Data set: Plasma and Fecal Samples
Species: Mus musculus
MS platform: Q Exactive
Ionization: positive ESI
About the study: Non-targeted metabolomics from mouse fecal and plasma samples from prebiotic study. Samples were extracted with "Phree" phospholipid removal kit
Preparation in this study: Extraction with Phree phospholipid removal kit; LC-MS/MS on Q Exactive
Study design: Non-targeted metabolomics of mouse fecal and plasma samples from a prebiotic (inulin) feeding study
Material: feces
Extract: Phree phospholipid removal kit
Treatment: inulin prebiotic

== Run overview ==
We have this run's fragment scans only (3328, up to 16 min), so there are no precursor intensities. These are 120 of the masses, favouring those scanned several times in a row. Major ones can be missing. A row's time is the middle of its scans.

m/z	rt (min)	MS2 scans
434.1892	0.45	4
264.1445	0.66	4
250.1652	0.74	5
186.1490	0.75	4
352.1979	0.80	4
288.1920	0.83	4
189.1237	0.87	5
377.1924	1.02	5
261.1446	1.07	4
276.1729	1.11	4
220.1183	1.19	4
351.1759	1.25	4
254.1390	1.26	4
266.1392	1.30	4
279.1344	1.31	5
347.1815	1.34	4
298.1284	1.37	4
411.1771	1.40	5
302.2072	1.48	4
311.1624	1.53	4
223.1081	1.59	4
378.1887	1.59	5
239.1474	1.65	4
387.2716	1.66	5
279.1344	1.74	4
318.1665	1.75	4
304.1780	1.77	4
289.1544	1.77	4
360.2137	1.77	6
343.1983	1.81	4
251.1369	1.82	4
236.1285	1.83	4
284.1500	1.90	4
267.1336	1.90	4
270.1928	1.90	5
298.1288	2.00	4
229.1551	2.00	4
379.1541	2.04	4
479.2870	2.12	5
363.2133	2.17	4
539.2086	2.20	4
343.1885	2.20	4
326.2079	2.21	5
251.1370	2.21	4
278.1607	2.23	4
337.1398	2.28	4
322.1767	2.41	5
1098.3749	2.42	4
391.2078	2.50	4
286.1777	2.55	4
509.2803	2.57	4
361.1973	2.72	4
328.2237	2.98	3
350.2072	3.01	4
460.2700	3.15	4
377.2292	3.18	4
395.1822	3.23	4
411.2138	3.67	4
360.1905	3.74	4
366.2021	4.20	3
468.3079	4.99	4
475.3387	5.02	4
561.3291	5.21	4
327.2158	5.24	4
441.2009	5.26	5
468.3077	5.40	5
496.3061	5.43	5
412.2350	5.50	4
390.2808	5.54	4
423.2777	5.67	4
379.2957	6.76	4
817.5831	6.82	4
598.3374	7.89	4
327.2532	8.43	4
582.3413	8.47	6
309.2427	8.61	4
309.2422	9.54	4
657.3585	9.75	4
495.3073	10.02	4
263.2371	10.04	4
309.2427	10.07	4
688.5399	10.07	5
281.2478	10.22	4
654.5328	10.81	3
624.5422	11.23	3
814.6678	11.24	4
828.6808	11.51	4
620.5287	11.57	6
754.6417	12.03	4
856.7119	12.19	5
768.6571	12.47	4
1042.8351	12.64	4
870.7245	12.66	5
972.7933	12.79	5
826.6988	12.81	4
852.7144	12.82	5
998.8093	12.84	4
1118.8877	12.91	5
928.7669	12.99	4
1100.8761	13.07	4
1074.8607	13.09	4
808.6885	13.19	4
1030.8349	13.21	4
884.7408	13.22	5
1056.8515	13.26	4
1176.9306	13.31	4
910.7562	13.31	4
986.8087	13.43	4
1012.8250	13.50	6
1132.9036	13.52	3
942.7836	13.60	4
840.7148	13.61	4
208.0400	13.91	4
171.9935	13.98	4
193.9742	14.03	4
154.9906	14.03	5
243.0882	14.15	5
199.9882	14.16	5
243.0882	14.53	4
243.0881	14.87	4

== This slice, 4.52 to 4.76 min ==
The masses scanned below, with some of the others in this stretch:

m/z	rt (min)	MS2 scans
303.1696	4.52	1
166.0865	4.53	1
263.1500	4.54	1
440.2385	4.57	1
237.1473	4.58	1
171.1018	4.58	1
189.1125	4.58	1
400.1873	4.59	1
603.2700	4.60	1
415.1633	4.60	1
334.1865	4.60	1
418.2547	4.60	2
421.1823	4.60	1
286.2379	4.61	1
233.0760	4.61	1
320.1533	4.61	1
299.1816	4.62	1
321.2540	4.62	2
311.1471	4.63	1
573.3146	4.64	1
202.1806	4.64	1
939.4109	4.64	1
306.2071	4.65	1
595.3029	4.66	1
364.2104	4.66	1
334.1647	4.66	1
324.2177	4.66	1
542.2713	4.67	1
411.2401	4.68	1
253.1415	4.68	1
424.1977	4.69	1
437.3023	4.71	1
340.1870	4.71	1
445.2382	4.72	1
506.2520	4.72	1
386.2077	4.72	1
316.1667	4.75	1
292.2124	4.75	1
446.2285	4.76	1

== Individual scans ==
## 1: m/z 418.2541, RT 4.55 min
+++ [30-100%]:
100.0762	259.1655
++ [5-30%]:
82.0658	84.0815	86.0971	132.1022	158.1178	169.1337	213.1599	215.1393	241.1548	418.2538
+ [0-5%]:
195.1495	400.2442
Best ion formula, uncertain: C19H36N3O7+. Confidence 0.58.
Fragment ions:
82.0658 C5H8N+
84.0815 C5H10N+
86.0971 C5H12N+
100.0762 C5H10NO+
132.1022 C6H14NO2+
158.1178 C8H16NO2+
169.1337 C9H17N2O+
195.1495 C11H19N2O+
213.1599 C11H21N2O2+
215.1393 C10H19N2O3+
241.1548 C12H21N2O3+
259.1655 C12H23N2O4+
418.2538 precursor

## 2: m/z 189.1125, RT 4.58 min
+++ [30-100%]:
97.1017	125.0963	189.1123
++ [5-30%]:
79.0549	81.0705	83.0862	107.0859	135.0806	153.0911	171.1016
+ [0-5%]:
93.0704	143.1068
[M+H]+, C9H16O4, O=C(O)CCCCCCCC(=O)O, Azelaic acid [level 2]. Class: Lipids and lipid-like molecules > Fatty Acyls.
Fragment ions:
79.0549 C6H7+
81.0705 C6H9+
83.0862 C6H11+
93.0704 C7H9+
97.1017 C7H13+ loss of C2H4O4
107.0859 C8H11+
125.0963 C8H13O+ loss of CH2O2 + H2O
135.0806 C9H11O+ loss of 3 H2O
143.1068 C8H15O2+ loss of CH2O2
153.0911 C9H13O2+ loss of 2 H2O
171.1016 C9H15O3+ loss of H2O
189.1123 precursor

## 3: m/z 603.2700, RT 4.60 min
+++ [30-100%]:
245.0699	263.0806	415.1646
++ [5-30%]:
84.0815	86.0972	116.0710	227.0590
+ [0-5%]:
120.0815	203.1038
Formula candidates: C34H39N2O8+ 0.09. Small ions: 116.0710 C5H10NO2+, 86.0972 C5H12N+, 84.0815 C5H10N+.

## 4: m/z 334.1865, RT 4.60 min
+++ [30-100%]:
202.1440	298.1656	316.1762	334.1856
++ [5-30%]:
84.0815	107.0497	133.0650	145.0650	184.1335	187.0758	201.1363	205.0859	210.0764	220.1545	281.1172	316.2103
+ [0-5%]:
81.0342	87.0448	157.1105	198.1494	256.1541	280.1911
Best ion formula, uncertain: C15H28NO7+. Confidence 0.53.
Fragment ions:
81.0342 C5H5O+
84.0815 C5H10N+
107.0497 C7H7O+
133.0650 C9H9O+
145.0650 C10H9O+
184.1335 C10H18NO2+
187.0758 C12H11O2+
202.1440 C10H20NO3+
205.0859 C12H13O3+
220.1545 C10H22NO4+
256.1541 C13H22NO4+ loss of C2H6O3
298.1656 C15H24NO5+ loss of 2 H2O
316.1762 C15H26NO6+ loss of H2O
334.1856 precursor

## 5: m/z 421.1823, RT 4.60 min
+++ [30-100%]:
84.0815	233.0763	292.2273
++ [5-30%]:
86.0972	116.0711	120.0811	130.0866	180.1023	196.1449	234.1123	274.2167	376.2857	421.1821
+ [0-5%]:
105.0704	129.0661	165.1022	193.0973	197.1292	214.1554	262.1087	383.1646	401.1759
Small ions: 130.0866 C6H12NO2+, 120.0811 C8H10N+, 116.0711 C5H10NO2+, 86.0972 C5H12N+, 84.0815 C5H10N+.

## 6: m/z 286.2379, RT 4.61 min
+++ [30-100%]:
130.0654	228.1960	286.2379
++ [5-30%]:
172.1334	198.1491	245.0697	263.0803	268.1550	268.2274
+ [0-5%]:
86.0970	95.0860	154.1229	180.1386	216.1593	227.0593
Likely formula C16H31NO3 ([M+H]+, ion C16H32NO3+). Confidence 0.81.
Fragment ions:
154.1229 C9H16NO+
172.1334 C9H18NO2+
198.1491 C11H20NO2+ loss of C5H12O
228.1960 C13H26NO2+ loss of C3H6O
268.2274 C16H30NO2+ loss of H2O
286.2379 precursor

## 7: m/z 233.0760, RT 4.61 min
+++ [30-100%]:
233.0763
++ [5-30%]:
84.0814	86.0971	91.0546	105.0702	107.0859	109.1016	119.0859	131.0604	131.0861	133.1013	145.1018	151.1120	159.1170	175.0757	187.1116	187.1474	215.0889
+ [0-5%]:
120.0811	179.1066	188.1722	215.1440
Appears at about the same time as scan 2, and the two masses fit one molecule, C9H16O4, as [M+H]+ there and [M+2Na-H]+ here. Going by this scan only: Small ions: 145.1018 C11H13+, 133.1013 C10H13+, 131.0861 C10H11+, 131.0604 C8H7N2+, 120.0811 C8H10N+, 119.0859 C9H11+, 107.0859 C8H11+, 105.0702 C8H9+, 91.0546 C7H7+.

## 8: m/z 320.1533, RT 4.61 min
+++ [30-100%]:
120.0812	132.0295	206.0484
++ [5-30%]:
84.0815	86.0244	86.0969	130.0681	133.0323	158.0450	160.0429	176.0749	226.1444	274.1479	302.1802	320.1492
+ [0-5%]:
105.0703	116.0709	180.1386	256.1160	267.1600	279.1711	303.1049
Likely formula C14H25NO5S ([M+H]+, ion C14H26NO5S+). Confidence 0.90. Class: Carboxylic acids and derivatives.
Fragment ions:
84.0815 C5H10N+
86.0244 C3H4NO2+
86.0969 C5H12N+
105.0703 C8H9+
116.0709 C5H10NO2+
120.0812 C8H10N+
130.0681 C6H12NS+
132.0295 C4H6NO4+
158.0450 C6H8NO4+
160.0429 C6H10NO2S+
176.0749 C7H14NO2S+
180.1386 C11H18NO+
206.0484 C7H12NO4S+
226.1444 C12H20NO3+ loss of C2H6O2S
274.1479 C13H24NO3S+ loss of CH2O2
Possible structures for C14H25NO5S [M+H]+ (probability):
CCCCCC(=O)CC(NC(CCSC)C(=O)O)C(=O)O (in silico): 0.17
not listed: 0.83

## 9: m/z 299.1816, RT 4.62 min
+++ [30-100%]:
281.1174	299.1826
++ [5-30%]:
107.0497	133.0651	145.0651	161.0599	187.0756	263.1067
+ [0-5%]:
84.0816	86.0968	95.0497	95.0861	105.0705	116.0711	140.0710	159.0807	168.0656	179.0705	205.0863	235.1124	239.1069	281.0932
Small ions: 105.0705 C8H9+, 95.0497 C6H7O+, 84.0816 C5H10N+.

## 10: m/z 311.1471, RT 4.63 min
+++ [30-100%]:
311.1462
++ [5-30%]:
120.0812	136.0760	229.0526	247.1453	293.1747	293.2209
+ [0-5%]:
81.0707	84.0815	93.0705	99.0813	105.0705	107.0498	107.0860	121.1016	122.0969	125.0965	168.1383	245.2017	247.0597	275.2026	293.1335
Small ions: 136.0760 C8H10NO+, 125.0965 C8H13O+, 122.0969 C8H12N+, 121.1016 C9H13+, 120.0812 C8H10N+, 107.0860 C8H11+, 107.0498 C7H7O+, 105.0705 C8H9+, 99.0813 C6H11O+, 93.0705 C7H9+, 84.0815 C5H10N+, 81.0707 C6H9+.

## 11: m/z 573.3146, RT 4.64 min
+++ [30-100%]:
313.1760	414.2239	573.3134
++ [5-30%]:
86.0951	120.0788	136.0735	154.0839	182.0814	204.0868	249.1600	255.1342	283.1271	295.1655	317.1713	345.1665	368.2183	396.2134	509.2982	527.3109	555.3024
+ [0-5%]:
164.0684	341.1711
Formula candidates: C26H45N4O10+ 0.14.

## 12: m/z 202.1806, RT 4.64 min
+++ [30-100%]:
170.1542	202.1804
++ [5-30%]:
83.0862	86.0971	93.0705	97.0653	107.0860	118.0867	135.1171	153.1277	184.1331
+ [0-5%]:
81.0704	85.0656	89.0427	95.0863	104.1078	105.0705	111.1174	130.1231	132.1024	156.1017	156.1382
Composition C11H24NO2+; not identified further. Confidence 1.00.
Fragment ions:
83.0862 C6H11+
86.0971 C5H12N+
93.0705 C7H9+
95.0863 C7H11+
97.0653 C6H9O+
105.0705 C8H9+
107.0860 C8H11+
111.1174 C8H15+ loss of C3H9NO2
118.0867 C5H12NO2+ loss of C6H12
130.1231 C7H16NO+ loss of C4H8O
135.1171 C10H15+
153.1277 C10H17O+
156.1382 C9H18NO+ loss of C2H6O
170.1542 C10H20NO+ loss of CH4O
202.1804 precursor

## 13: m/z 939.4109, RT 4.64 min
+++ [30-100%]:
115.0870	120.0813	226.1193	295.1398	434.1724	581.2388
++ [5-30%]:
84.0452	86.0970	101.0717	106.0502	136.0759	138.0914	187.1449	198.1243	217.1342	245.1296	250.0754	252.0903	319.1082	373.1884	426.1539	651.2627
Small ions: 136.0759 C8H10NO+, 120.0813 C8H10N+, 115.0870 C5H11N2O+, 106.0502 C3H8NO3+, 101.0717 C4H9N2O+, 86.0970 C5H12N+, 84.0452 C4H6NO+.

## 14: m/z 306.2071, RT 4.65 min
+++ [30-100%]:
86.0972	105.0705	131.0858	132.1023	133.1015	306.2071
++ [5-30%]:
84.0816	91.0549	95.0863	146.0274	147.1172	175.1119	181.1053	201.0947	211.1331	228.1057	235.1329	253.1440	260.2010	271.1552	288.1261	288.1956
Composition C18H28NO3+; not identified further. Confidence 1.00. Class: Carboxylic acids and derivatives.
Fragment ions:
84.0816 C5H10N+
86.0972 C5H12N+
91.0549 C7H7+
95.0863 C7H11+
105.0705 C8H9+
131.0858 C10H11+
132.1023 C6H14NO2+
133.1015 C10H13+
147.1172 C11H15+
175.1119 C12H15O+
211.1331 C12H19O3+ loss of C6H9N
235.1329 C14H19O3+ loss of C4H9N
260.2010 C17H26NO+ loss of CH2O2
288.1956 C18H26NO2+ loss of H2O
306.2071 precursor

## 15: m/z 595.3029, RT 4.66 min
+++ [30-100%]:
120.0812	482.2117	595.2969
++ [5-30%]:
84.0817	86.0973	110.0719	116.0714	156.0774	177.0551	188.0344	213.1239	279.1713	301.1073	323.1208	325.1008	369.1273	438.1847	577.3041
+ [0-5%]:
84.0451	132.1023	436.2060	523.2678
Small ions: 132.1023 C6H14NO2+, 120.0812 C8H10N+, 116.0714 C5H10NO2+, 86.0973 C5H12N+, 84.0817 C5H10N+, 84.0451 C4H6NO+.

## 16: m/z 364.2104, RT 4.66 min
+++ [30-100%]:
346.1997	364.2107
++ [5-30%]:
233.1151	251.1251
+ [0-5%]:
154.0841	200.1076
Likely formula C18H31NO5 ([M+Na]+, ion C18H31NNaO5+). Confidence 0.80.
Fragment ions:
154.0841 C6H13NNaO2+
233.1151 C12H18NaO3+
251.1251 C12H20NaO4+
346.1997 C18H29NNaO4+ loss of H2O
364.2107 precursor

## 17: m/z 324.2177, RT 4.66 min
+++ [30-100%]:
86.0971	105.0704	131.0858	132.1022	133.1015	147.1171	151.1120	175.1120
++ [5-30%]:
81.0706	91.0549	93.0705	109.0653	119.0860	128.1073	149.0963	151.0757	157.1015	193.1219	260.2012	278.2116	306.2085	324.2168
Tentative: JA-L-Ile (C18H29NO4, [M+H]+), CCC=CCC1C(=O)CCC1CC(=O)NC(C(=O)O)C(C)CC, or a close isomer. (Organic acids and derivatives / Carboxylic acids and derivatives).
Fragment ions:
81.0706 C6H9+
86.0971 C5H12N+
91.0549 C7H7+
93.0705 C7H9+
105.0704 C8H9+
109.0653 C7H9O+
119.0860 C9H11+
128.1073 C7H14NO+
131.0858 C10H11+
132.1022 C6H14NO2+
133.1015 C10H13+
147.1171 C11H15+
149.0963 C10H13O+
151.1120 C10H15O+
175.1120 C12H15O+
193.1219 C12H17O2+
260.2012 C17H26NO+ loss of CH2O2 + H2O
278.2116 C17H28NO2+ loss of CH2O2
306.2085 C18H28NO3+ loss of H2O
324.2168 precursor

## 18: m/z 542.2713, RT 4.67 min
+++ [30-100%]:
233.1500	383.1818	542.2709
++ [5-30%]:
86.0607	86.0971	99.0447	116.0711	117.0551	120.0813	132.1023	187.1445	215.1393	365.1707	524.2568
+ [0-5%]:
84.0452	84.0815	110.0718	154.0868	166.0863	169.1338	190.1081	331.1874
Likely formula C25H39N3O10 ([M+H]+, ion C25H40N3O10+). Confidence 0.90.
Fragment ions:
84.0815 C5H10N+
86.0607 C4H8NO+
86.0971 C5H12N+
99.0447 C5H7O2+
116.0711 C5H10NO2+
117.0551 C5H9O3+
120.0813 C8H10N+
132.1023 C6H14NO2+
166.0863 C9H12NO2+
187.1445 C9H19N2O2+
190.1081 C8H16NO4+
215.1393 C10H19N2O3+
233.1500 C10H21N2O4+
365.1707 C18H25N2O6+
383.1818 C18H27N2O7+
542.2709 precursor

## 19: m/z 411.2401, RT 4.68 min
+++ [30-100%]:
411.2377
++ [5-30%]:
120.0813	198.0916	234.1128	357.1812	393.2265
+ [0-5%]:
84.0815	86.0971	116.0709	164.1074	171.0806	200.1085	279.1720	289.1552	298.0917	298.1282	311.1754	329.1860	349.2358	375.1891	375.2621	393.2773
Small ions: 164.1074 C10H14NO+, 120.0813 C8H10N+, 116.0709 C5H10NO2+, 86.0971 C5H12N+, 84.0815 C5H10N+.

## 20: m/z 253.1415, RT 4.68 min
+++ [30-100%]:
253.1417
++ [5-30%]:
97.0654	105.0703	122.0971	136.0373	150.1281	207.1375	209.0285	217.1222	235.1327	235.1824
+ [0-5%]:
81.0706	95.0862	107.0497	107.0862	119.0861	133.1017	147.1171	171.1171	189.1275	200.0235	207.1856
Losses from the precursor: CH2O2 to 207.1375. Small ions: 150.1281 C10H16N+, 122.0971 C8H12N+, 97.0654 C6H9O+, 95.0862 C7H11+, 81.0706 C6H9+.

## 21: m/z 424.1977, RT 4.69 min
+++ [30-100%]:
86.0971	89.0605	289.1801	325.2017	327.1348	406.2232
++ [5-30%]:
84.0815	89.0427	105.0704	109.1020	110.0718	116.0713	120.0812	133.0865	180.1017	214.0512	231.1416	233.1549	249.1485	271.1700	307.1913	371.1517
Small ions: 133.0865 C6H13O3+, 120.0812 C8H10N+, 116.0713 C5H10NO2+, 109.1020 C8H13+, 105.0704 C8H9+, 89.0605 C4H9O2+, 86.0971 C5H12N+, 84.0815 C5H10N+.

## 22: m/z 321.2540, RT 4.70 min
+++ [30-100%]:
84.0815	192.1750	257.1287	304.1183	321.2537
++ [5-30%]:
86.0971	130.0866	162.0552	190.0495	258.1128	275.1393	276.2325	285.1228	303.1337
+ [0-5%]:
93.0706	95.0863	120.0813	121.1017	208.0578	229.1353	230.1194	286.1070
Best ion formula, uncertain: C19H33N2O2+. This spectrum alone may not be enough to confirm it. Confidence 0.67.
Fragment ions:
84.0815 C5H10N+
86.0971 C5H12N+
93.0706 C7H9+
95.0863 C7H11+
121.1017 C9H13+
130.0866 C6H12NO2+
162.0552 C9H8NO2+
192.1750 C13H22N+
276.2325 C18H30NO+ loss of CH3NO
321.2537 precursor

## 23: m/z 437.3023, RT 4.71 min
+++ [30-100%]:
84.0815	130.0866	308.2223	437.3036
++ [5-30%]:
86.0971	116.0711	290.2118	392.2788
Formula candidates: C24H41N2O5+ 0.35. Small ions: 130.0866 C6H12NO2+, 116.0711 C5H10NO2+, 86.0971 C5H12N+, 84.0815 C5H10N+.

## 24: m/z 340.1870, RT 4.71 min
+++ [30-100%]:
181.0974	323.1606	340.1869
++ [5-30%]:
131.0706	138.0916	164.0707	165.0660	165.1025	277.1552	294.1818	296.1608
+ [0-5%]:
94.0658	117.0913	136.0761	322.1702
Likely formula C16H25N3O5 ([M+H]+, ion C16H26N3O5+). Confidence 0.73.
Fragment ions:
131.0706 C6H11O3+
138.0916 C8H12NO+
164.0707 C9H10NO2+
165.0660 C8H9N2O2+
165.1025 C9H13N2O+
181.0974 C9H13N2O2+
277.1552 C15H21N2O3+ loss of CH5NO2
294.1818 C15H24N3O3+ loss of CH2O2
296.1608 C14H22N3O4+ loss of C2H4O
323.1606 C16H23N2O5+ loss of NH3
340.1869 precursor

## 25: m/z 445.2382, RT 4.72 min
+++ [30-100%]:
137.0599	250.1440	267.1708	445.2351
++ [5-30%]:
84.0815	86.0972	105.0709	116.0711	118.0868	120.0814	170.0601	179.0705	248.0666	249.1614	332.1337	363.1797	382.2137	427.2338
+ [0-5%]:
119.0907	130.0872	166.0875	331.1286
Formula candidates: C21H37N2O6S+ 0.08. Small ions: 120.0814 C8H10N+, 118.0868 C5H12NO2+, 116.0711 C5H10NO2+, 105.0709 C8H9+, 86.0972 C5H12N+, 84.0815 C5H10N+.

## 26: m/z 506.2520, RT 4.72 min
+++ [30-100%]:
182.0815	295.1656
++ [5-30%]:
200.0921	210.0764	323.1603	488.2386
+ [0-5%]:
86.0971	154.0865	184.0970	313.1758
Likely formula C25H35N3O8 ([M+H]+, ion C25H36N3O8+). Confidence 0.77. Class: Carboxylic acids and derivatives.
Fragment ions:
86.0971 C5H12N+
154.0865 C8H12NO2+
182.0815 C9H12NO3+
200.0921 C9H14NO4+
210.0764 C10H12NO4+
295.1656 C15H23N2O4+
323.1603 C16H23N2O5+
488.2386 C25H34N3O7+ loss of H2O

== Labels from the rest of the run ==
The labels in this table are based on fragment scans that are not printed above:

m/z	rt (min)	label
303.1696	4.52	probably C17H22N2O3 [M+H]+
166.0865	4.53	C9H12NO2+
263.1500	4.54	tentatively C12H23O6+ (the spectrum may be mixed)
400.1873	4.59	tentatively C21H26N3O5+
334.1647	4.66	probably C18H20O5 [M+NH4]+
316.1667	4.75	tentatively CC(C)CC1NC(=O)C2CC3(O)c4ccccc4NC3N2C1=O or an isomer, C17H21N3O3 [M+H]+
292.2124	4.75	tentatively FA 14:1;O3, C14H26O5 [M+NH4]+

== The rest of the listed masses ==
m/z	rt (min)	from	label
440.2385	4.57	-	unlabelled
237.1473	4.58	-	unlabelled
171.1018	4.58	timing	probably [M+H-H2O]+ of the molecule that gives 189.1125 (putatively Azelaic acid)
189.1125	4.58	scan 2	putatively Azelaic acid, C9H16O4 [M+H]+
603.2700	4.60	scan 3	unlabelled
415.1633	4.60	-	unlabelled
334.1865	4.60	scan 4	tentatively C15H28NO7+
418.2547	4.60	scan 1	tentatively C19H36N3O7+
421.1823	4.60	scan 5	unlabelled
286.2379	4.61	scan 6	probably C16H31NO3 [M+H]+
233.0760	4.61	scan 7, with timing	probably [M+2Na-H]+ of the molecule that gives 189.1125 (putatively Azelaic acid)
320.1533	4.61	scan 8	probably C14H25NO5S [M+H]+
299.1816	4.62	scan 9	unlabelled
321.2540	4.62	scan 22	tentatively C19H33N2O2+
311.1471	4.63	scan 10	unlabelled
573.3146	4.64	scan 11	unlabelled
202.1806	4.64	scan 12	C11H24NO2+
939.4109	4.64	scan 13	unlabelled
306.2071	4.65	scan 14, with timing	probably [M+H-H2O]+ of the molecule that gives 324.2177 (tentatively JA-L-Ile or an isomer)
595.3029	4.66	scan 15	unlabelled
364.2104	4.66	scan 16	probably C18H31NO5 [M+Na]+
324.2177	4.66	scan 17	tentatively JA-L-Ile or an isomer, C18H29NO4 [M+H]+
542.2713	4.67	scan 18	probably C25H39N3O10 [M+H]+
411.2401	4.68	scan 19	unlabelled
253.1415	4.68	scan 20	unlabelled
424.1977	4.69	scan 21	unlabelled
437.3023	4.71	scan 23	unlabelled
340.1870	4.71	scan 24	probably C16H25N3O5 [M+H]+
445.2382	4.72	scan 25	unlabelled
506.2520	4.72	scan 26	probably C25H35N3O8 [M+H]+
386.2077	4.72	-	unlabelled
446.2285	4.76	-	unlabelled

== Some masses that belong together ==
- At 4.58 min, 3 masses probably come from one molecule, putatively Azelaic acid (C9H16O4): 189.1125 [M+H]+, 171.1018 [M+H-H2O]+ and 233.0760 [M+2Na-H]+.
- At 4.66 min, 2 masses probably come from one molecule, tentatively JA-L-Ile or an isomer (C18H29NO4): 324.2177 [M+H]+ and 306.2071 [M+H-H2O]+.